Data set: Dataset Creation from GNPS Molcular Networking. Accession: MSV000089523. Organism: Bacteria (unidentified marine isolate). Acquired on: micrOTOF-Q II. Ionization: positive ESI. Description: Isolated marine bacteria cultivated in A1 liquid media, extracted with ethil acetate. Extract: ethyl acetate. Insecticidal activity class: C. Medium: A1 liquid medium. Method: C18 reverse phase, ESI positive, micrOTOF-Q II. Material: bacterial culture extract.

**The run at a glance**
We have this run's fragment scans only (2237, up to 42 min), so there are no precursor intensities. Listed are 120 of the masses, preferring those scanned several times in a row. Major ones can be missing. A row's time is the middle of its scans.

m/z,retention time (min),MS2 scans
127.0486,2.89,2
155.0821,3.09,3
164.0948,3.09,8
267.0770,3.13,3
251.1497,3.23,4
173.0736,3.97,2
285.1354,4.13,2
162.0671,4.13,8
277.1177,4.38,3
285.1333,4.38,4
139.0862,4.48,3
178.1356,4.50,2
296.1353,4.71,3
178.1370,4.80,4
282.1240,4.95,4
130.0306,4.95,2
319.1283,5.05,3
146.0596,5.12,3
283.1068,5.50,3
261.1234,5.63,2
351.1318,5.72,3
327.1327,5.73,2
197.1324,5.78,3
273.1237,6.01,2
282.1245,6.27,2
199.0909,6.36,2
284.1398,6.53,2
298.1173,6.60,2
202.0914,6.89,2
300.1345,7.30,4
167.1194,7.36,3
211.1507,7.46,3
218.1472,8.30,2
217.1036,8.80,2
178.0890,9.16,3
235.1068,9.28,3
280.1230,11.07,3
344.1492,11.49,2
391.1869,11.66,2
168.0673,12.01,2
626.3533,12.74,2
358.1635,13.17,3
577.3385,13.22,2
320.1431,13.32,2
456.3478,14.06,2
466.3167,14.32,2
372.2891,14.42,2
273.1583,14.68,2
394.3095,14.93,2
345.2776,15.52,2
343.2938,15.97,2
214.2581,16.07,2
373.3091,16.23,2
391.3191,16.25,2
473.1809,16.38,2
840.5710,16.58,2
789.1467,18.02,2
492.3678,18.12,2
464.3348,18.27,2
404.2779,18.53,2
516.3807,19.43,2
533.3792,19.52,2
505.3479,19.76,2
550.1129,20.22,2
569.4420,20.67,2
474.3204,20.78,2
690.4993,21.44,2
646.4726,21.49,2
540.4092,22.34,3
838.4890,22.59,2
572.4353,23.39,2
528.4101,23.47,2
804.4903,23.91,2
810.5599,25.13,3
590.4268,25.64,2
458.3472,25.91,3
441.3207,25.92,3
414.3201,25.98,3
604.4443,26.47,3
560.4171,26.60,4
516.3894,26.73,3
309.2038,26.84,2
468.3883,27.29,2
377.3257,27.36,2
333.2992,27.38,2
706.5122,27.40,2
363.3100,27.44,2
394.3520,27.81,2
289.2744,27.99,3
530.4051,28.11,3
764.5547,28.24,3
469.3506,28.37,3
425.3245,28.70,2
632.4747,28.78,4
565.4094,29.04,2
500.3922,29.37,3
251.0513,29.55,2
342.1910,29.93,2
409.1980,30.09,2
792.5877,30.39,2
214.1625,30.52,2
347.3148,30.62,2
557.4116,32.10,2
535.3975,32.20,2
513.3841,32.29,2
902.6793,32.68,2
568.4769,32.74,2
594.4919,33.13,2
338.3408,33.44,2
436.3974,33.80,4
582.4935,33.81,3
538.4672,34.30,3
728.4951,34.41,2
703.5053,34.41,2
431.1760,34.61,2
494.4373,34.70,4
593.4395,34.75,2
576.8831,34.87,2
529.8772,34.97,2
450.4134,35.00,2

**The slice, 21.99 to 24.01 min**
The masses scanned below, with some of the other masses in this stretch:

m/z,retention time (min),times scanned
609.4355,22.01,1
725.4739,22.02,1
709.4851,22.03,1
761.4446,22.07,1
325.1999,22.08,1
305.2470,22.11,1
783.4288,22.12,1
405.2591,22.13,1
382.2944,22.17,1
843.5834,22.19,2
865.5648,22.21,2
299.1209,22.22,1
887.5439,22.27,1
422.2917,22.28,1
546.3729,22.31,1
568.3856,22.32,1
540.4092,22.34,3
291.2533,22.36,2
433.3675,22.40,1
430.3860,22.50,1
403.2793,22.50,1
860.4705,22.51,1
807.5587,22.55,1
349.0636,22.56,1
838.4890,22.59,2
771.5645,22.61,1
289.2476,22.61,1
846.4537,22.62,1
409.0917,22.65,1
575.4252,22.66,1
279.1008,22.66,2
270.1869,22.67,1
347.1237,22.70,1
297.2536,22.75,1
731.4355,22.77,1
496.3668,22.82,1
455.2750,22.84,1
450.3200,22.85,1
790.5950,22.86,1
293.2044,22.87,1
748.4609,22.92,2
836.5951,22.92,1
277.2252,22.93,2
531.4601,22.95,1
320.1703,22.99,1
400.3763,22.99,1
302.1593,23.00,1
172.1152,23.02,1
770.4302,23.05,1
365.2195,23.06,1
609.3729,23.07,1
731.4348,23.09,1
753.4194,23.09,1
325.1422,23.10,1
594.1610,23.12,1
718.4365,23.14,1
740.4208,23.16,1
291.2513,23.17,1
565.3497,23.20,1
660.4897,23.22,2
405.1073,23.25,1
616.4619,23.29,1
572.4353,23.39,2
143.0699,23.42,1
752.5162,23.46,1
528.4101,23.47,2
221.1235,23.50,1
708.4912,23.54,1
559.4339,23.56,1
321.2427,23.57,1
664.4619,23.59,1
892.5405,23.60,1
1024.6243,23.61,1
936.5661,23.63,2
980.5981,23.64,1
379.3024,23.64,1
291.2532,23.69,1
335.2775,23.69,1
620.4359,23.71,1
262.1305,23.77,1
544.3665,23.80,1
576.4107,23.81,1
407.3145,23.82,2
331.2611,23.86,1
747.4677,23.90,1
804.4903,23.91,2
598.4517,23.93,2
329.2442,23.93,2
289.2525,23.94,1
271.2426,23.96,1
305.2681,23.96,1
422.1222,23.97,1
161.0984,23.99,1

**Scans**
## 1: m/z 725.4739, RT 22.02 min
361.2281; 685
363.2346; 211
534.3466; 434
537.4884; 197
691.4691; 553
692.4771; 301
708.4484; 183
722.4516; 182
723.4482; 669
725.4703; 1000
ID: Formula candidates: C42H65N2O8+ 0.20. Neutral losses: NH3 to 708.4484.

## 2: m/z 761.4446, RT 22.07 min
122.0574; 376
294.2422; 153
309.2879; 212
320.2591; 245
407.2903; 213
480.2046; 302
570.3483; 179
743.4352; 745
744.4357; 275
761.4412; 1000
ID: Neutral losses: H2O to 743.4352.

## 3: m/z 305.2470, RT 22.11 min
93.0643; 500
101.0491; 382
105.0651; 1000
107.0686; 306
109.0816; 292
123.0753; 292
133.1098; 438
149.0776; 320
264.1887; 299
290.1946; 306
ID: Unknown.

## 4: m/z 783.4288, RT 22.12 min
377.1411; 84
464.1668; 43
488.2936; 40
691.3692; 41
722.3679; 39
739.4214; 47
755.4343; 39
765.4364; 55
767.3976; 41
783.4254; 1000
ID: Neutral losses: CO to 755.4343.

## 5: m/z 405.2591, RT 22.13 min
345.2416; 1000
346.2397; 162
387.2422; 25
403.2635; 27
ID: Best ion formula, uncertain: C22H38NaO5+.

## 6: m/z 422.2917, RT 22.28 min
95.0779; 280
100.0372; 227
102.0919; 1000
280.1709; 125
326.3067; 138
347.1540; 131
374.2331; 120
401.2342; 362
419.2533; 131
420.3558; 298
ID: Best ion formula, uncertain: C24H40NO5+.

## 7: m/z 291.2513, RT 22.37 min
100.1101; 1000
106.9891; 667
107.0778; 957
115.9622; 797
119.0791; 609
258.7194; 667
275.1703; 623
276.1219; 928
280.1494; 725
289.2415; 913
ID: Low-mass fragments fit 100.1101 C6H14N+.

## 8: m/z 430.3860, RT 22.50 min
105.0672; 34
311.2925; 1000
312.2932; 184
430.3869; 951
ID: Tentatively bis(2-hydroxyethyl)-methyl-(2-octadecanoyloxyethyl)azanium, CCCCCCCCCCCCCCCCCC(=O)OCC[N+](C)(CCO)CCO or a related isomer (C25H52NO4, [M]+).
Peaks:
311.2925 C20H39O2+
430.3869 C25H52NO4+ (precursor)

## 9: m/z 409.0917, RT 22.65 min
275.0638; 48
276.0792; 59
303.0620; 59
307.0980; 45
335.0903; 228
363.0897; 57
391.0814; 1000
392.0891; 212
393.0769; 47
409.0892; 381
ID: Best ion formula, uncertain: C22H17O8+.
Peaks:
303.0620 C19H11O4+
307.0980 C19H15O4+
335.0903 C20H15O5+ (C2H2O3 lost)
391.0814 C22H15O7+ (H2O lost)
409.0892 C22H17O8+ (precursor)

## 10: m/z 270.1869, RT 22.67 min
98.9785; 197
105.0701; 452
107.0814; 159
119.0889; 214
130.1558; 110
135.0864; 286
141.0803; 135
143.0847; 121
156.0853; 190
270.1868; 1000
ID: Best ion formula, uncertain: C18H24NO+.

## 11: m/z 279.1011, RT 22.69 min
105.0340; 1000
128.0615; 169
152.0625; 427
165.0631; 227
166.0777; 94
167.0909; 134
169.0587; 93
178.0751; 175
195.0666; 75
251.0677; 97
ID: Best ion formula, uncertain: C18H15O3+.
Peaks:
105.0340 C7H5O+
251.0677 C16H11O3+ (C2H4 lost)

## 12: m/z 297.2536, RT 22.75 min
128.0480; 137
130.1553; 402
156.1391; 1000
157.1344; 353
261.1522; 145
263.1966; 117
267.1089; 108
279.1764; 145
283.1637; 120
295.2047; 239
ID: Low-mass fragments fit 157.1344 C8H17N2O+.

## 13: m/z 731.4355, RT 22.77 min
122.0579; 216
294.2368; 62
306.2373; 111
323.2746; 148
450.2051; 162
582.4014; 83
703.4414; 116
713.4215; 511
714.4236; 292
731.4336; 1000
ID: Formula candidates: C48H57F2N2O2+ 0.87; C42H59N4O7+ 0.08. If right, neutral C48H56F2N2O2, [M+H]+. If C48H57F2N2O2+: fragment formulas: 713.4215 C48H55F2N2O+, 703.4414 C47H57F2N2O+, 122.0579 C7H8NO+. Neutral losses: H2O to 713.4215, CO to 703.4414.

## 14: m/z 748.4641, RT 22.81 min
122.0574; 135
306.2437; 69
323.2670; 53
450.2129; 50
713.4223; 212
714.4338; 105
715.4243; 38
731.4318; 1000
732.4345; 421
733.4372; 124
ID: Neutral losses: NH3 to 731.4318, H2O + NH3 to 713.4223.

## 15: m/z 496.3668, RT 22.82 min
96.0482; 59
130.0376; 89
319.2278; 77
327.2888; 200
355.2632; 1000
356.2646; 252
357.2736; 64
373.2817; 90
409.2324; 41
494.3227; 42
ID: Best ion formula, uncertain: C28H50NO6+. This scan alone may not settle the call. Some main peaks are unassigned, so the spectrum may be mixed.

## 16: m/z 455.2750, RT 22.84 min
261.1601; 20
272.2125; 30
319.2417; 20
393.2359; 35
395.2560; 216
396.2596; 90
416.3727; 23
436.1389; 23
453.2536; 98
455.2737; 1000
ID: C26H40NaO5+; most likely C26H40O5 as [M+Na]+. No structure assigned. Class: Steroids and steroid derivatives. Another ion of the same compound would help confirm this.

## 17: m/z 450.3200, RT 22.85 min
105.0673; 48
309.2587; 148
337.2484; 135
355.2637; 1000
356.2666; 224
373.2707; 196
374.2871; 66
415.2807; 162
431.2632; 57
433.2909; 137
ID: Elutes with scan 16, and together they fit one molecule, C26H40O5, as [M+Na]+ there and [M+NH4]+ here. Tentatively CC(=O)OC1CCC2(C)C(CCC3C2CC(=O)C2(C)C(C(C)CCC(=O)O)CCC32)C1 (C26H40O5, [M+NH4]+). Class: Steroids and steroid derivatives.
Peaks:
309.2587 C23H33+
337.2484 C24H33O+
355.2637 C24H35O2+
373.2707 C24H37O3+ (C2H7NO2 lost)
374.2871 C20H40NO5+ (C6H4 lost)
415.2807 C26H39O4+ (H2O + NH3 lost)
433.2909 C26H41O5+ (NH3 lost)
Ranked candidates for C26H40O5 [M+NH4]+:
0.50 CC(=O)OC1CCC2(C)C(CCC3C2CC(=O)C2(C)C(C(C)CCC(=O)O)CCC32)C1
0.03 CC(=O)OC1CCC2(C)C(CC(=O)C3C2CCC2(C)C(C(C)CCC(=O)O)CCC32)C1
0.47 not listed

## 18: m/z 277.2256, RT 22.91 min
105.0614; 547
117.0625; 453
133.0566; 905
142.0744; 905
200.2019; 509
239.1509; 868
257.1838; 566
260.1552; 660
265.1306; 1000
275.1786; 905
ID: Composition C15H30N2NaO+; not identified further. Another ion of the same compound would help confirm this.

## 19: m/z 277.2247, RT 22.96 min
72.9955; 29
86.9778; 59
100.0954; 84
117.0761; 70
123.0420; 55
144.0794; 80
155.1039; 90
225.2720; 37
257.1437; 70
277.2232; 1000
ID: Composition C15H30N2NaO+; not identified further. Another ion of the same compound would help confirm this.

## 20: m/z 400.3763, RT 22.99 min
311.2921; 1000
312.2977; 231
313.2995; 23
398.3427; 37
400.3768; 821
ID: Tentatively 2-hydroxyethyl-dimethyl-(2-octadecanoyloxyethyl)azanium, CCCCCCCCCCCCCCCCCC(=O)OCC[N+](C)(C)CCO or a related isomer (C24H50NO3, [M]+).
Peaks:
311.2921 C20H39O2+ (C4H11NO lost)
400.3768 C24H50NO3+ (precursor)

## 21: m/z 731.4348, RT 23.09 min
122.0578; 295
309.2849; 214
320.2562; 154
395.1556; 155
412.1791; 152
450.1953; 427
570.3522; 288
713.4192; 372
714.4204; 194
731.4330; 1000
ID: Neutral losses: H2O to 713.4192.

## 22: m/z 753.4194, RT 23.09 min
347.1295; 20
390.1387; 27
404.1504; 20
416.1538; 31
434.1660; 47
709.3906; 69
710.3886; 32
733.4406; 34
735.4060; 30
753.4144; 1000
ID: Neutral losses: H2O to 735.4060.

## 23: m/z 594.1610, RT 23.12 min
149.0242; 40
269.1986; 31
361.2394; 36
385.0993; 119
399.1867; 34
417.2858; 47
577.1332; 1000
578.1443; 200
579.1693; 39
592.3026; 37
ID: Neutral losses: NH3 to 577.1332.

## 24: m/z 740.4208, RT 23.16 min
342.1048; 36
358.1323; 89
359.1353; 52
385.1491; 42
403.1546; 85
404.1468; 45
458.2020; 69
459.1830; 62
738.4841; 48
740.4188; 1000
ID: Formula candidates: C38H62NO13+ 0.11.

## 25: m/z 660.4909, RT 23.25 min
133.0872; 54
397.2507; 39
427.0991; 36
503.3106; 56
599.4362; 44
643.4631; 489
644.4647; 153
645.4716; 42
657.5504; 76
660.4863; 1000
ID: Formula candidates: C38H66N3O6+ 0.12. Neutral losses: NH3 to 643.4631.

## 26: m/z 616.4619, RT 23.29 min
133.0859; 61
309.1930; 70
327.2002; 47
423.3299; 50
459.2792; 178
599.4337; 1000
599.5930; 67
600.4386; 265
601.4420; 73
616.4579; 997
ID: Best ion formula, uncertain: C30H66NO11+. The call may need more than this one scan.
Peaks:
133.0859 C6H13O3+
327.2002 C14H31O8+
423.3299 C22H47O7+
459.2792 C20H43O11+
599.4337 C30H63O11+ (NH3 lost)
616.4579 C30H66NO11+ (precursor)
Ranked candidates for C30H62O11 [M+NH4]+:
0.26 CCCCCCCCCCOCCOCCOCCOCCOCCOCCOCCOCCOCCOCCO
0.74 not listed

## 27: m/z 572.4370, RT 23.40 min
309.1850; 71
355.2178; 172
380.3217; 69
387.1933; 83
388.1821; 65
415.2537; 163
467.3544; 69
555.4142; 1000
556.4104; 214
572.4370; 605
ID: Not annotated.

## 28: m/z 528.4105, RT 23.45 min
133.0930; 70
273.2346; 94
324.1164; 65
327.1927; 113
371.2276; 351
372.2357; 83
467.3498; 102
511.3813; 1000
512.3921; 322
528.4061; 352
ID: Neutral losses: NH3 to 511.3813.

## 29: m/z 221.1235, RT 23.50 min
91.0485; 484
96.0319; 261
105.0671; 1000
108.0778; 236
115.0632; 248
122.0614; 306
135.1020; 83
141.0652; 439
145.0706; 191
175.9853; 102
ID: Formula candidates: C7H17N4O4+ 0.21.

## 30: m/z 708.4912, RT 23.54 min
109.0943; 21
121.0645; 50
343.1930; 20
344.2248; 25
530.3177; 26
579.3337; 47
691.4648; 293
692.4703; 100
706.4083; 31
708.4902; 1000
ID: Formula candidates: C36H70NO12+ 0.47; C42H66N3O6+ 0.08. Neutral losses: NH3 to 691.4648.

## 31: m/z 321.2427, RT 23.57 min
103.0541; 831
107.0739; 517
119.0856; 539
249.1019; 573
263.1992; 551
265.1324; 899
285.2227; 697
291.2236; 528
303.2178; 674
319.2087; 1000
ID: Best ion formula, uncertain: C20H33O3+. Some main peaks are unassigned, so the spectrum may be mixed.

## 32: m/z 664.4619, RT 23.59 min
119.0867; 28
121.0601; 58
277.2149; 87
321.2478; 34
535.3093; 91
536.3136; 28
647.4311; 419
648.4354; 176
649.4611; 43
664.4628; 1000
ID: Best ion formula, uncertain: C34H66NO11+. This scan alone may not settle the call.
Peaks:
119.0867 C9H11+
277.2149 C18H29O2+
535.3093 C26H47O11+
647.4311 C34H63O11+ (NH3 lost)
664.4628 C34H66NO11+ (precursor)

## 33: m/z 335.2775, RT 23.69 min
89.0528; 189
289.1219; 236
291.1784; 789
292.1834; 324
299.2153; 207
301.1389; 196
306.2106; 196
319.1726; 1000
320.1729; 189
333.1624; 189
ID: No confident match or formula.

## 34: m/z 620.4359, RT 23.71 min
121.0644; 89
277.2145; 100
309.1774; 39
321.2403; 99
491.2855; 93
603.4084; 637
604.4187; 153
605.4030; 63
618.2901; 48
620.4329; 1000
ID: C32H62NO10+; most likely C32H58O10 as [M+NH4]+. No structure assigned.
Peaks:
121.0644 C8H9O+
277.2145 C18H29O2+
321.2403 C20H33O3+
491.2855 C24H43O10+
603.4084 C32H59O10+ (NH3 lost)
620.4329 C32H62NO10+ (precursor)
Ranked candidates for C32H58O10 [M+NH4]+:
0.52 Igepal CA, CC(C)(C)CC(C)(C)c1ccc(OCCOCCOCCOCCOCCOCCOCCOCCOCCO)cc1
0.48 not listed

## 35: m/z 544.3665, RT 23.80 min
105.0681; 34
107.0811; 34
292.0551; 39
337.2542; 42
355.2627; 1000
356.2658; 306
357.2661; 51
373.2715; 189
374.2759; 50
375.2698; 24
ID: C32H50NO6+; most likely C32H46O6 as [M+NH4]+. No structure assigned. Class: Steroids and steroid derivatives.
Peaks:
355.2627 C24H35O2+
373.2715 C24H37O3+

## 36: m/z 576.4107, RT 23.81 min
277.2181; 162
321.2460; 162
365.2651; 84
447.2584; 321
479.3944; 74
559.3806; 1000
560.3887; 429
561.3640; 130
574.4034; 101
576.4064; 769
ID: Tentatively Anapoe-X-114, CC(C)(C)CC(C)(C)c1ccc(OCCOCCOCCOCCOCCOCCOCCOCCO)cc1 (C30H54O9, [M+NH4]+). This scan alone may not settle the call.
Peaks:
277.2181 C18H29O2+
447.2584 C22H39O9+
479.3944 C26H55O7+ (C4H3NO2 lost)
559.3806 C30H55O9+ (NH3 lost)
Ranked candidates for C30H54O9 [M+NH4]+:
0.54 Anapoe-X-114, CC(C)(C)CC(C)(C)c1ccc(OCCOCCOCCOCCOCCOCCOCCOCCO)cc1
0.46 not listed

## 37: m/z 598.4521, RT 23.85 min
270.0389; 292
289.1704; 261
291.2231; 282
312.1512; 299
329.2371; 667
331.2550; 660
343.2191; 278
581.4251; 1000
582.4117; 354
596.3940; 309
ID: Neutral losses: NH3 to 581.4251.

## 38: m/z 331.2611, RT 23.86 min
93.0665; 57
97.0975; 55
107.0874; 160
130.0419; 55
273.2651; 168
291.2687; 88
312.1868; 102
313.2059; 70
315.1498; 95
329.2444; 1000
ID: Formula candidates: C22H35O2+ 0.10.

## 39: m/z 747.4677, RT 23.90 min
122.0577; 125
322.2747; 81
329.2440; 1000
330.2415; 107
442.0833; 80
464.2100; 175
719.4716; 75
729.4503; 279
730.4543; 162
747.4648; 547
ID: Neutral losses: H2O to 729.4503.

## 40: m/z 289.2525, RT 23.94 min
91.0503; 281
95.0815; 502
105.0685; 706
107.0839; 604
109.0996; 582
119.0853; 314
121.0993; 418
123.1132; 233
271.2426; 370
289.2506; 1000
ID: Composition C20H33O+; not identified further.
Peaks:
105.0685 C8H9+
107.0839 C8H11+
109.0996 C8H13+
119.0853 C9H11+
121.0993 C9H13+
271.2426 C20H31+ (H2O lost)
289.2506 C20H33O+ (precursor)

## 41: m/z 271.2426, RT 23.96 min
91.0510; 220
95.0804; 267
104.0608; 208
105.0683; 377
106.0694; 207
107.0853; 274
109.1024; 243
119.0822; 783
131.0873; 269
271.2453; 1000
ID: Low-mass fragments fit 109.1024 C8H13+.

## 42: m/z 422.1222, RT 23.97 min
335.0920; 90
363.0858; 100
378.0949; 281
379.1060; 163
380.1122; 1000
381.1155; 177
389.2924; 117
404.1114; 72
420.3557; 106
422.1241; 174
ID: C18H21ClN5O5+; most likely C18H20ClN5O5 as [M+H]+. No structure assigned.
Peaks:
363.0858 C16H16ClN4O4+ (C2H5NO lost)
378.0949 C16H17ClN5O4+ (C2H4O lost)
380.1122 C16H19ClN5O4+ (C2H2O lost)
404.1114 C18H19ClN5O4+ (H2O lost)
422.1241 C18H21ClN5O5+ (precursor)
Ranked candidates for C18H20ClN5O5 [M+H]+:
0.38 CC(=O)Nc1cc(N(CCO)CCO)ccc1N=Nc1ccc([N+](=O)[O-])cc1Cl
0.62 not listed

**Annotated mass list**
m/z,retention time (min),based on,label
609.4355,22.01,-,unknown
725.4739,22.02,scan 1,unknown
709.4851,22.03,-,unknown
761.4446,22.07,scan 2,unknown
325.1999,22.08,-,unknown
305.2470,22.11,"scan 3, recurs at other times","unknown (perhaps background, or a peak's tail)"
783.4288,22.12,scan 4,unknown
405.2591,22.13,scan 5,tentatively C22H38NaO5+
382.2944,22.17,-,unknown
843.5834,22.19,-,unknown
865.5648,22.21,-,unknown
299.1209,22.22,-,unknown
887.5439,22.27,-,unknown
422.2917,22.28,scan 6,tentatively C24H40NO5+
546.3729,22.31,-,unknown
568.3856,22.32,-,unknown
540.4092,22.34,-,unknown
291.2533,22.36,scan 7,unknown
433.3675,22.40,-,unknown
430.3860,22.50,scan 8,"tentatively bis(2-hydroxyethyl)-methyl-(2-octadecanoyloxyethyl)azanium or an isomer, C25H52NO4 [M]+, usually a lab contaminant"
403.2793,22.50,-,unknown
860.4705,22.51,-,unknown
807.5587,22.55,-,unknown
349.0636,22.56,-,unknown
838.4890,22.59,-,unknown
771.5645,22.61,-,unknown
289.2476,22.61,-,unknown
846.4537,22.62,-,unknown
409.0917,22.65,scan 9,tentatively C22H17O8+
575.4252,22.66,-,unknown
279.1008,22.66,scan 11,tentatively C18H15O3+
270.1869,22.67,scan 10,tentatively C18H24NO+
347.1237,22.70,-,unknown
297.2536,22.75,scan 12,unknown
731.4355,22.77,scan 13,unknown
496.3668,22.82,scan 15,tentatively C28H50NO6+ (the spectrum may be mixed)
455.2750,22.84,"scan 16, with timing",probably [M+Na]+ of the molecule that gives 450.3200 (C26H40O5)
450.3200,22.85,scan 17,"tentatively CC(=O)OC1CCC2(C)C(CCC3C2CC(=O)C2(C)C(C(C)CCC(=O)O)CCC32)C1, C26H40O5 [M+NH4]+"
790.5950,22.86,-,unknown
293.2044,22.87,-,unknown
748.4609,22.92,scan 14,unknown
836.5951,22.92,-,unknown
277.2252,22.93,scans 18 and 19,probably C15H30N2NaO+
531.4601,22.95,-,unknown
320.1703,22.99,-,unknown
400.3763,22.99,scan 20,"tentatively 2-hydroxyethyl-dimethyl-(2-octadecanoyloxyethyl)azanium or an isomer, C24H50NO3 [M]+, usually a lab contaminant"
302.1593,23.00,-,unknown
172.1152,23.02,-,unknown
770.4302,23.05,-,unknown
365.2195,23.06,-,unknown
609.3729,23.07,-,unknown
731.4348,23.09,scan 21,unknown
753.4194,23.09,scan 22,unknown
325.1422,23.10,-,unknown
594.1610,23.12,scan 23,unknown
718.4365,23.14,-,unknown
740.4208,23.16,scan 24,unknown
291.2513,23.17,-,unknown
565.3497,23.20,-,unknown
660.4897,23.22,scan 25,unknown
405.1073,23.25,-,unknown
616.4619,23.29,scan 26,tentatively C30H66NO11+
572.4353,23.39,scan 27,unknown
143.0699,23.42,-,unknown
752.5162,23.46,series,"probably an ethoxylated polymer, one of a series 44.026 Da apart in neutral mass"
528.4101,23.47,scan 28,unknown
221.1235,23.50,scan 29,unknown
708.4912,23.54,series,"probably an ethoxylated polymer, one of a series 44.026 Da apart in neutral mass"
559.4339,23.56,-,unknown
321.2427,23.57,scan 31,tentatively C20H33O3+ (the spectrum may be mixed)
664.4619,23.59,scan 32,"tentatively C34H66NO11+, in a PEG-type series, so probably a contaminant"
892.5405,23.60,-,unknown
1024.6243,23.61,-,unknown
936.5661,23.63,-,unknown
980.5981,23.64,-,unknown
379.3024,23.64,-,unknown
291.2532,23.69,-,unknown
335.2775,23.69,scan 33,unknown
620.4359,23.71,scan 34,"probably C32H58O10 [M+NH4]+, in a PEG-type series, so probably a contaminant"
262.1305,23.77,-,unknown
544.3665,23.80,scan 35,probably C32H46O6 [M+NH4]+
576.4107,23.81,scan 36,"tentatively Anapoe-X-114, C30H54O9 [M+NH4]+, usually a lab contaminant"
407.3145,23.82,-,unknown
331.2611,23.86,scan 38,unknown
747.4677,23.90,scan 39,unknown
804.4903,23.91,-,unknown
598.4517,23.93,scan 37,unknown
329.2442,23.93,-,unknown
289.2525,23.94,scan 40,C20H33O+
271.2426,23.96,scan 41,unknown
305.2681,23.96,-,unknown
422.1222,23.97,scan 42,probably C18H20ClN5O5 [M+H]+
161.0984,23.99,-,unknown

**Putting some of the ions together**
- At 22.85 min, 2 masses probably come from one molecule, tentatively CC(=O)OC1CCC2(C)C(CCC3C2CC(=O)C2(C)C(C(C)CCC(=O)O)CCC32)C1 (C26H40O5): 450.3200 [M+NH4]+ and 455.2750 [M+Na]+.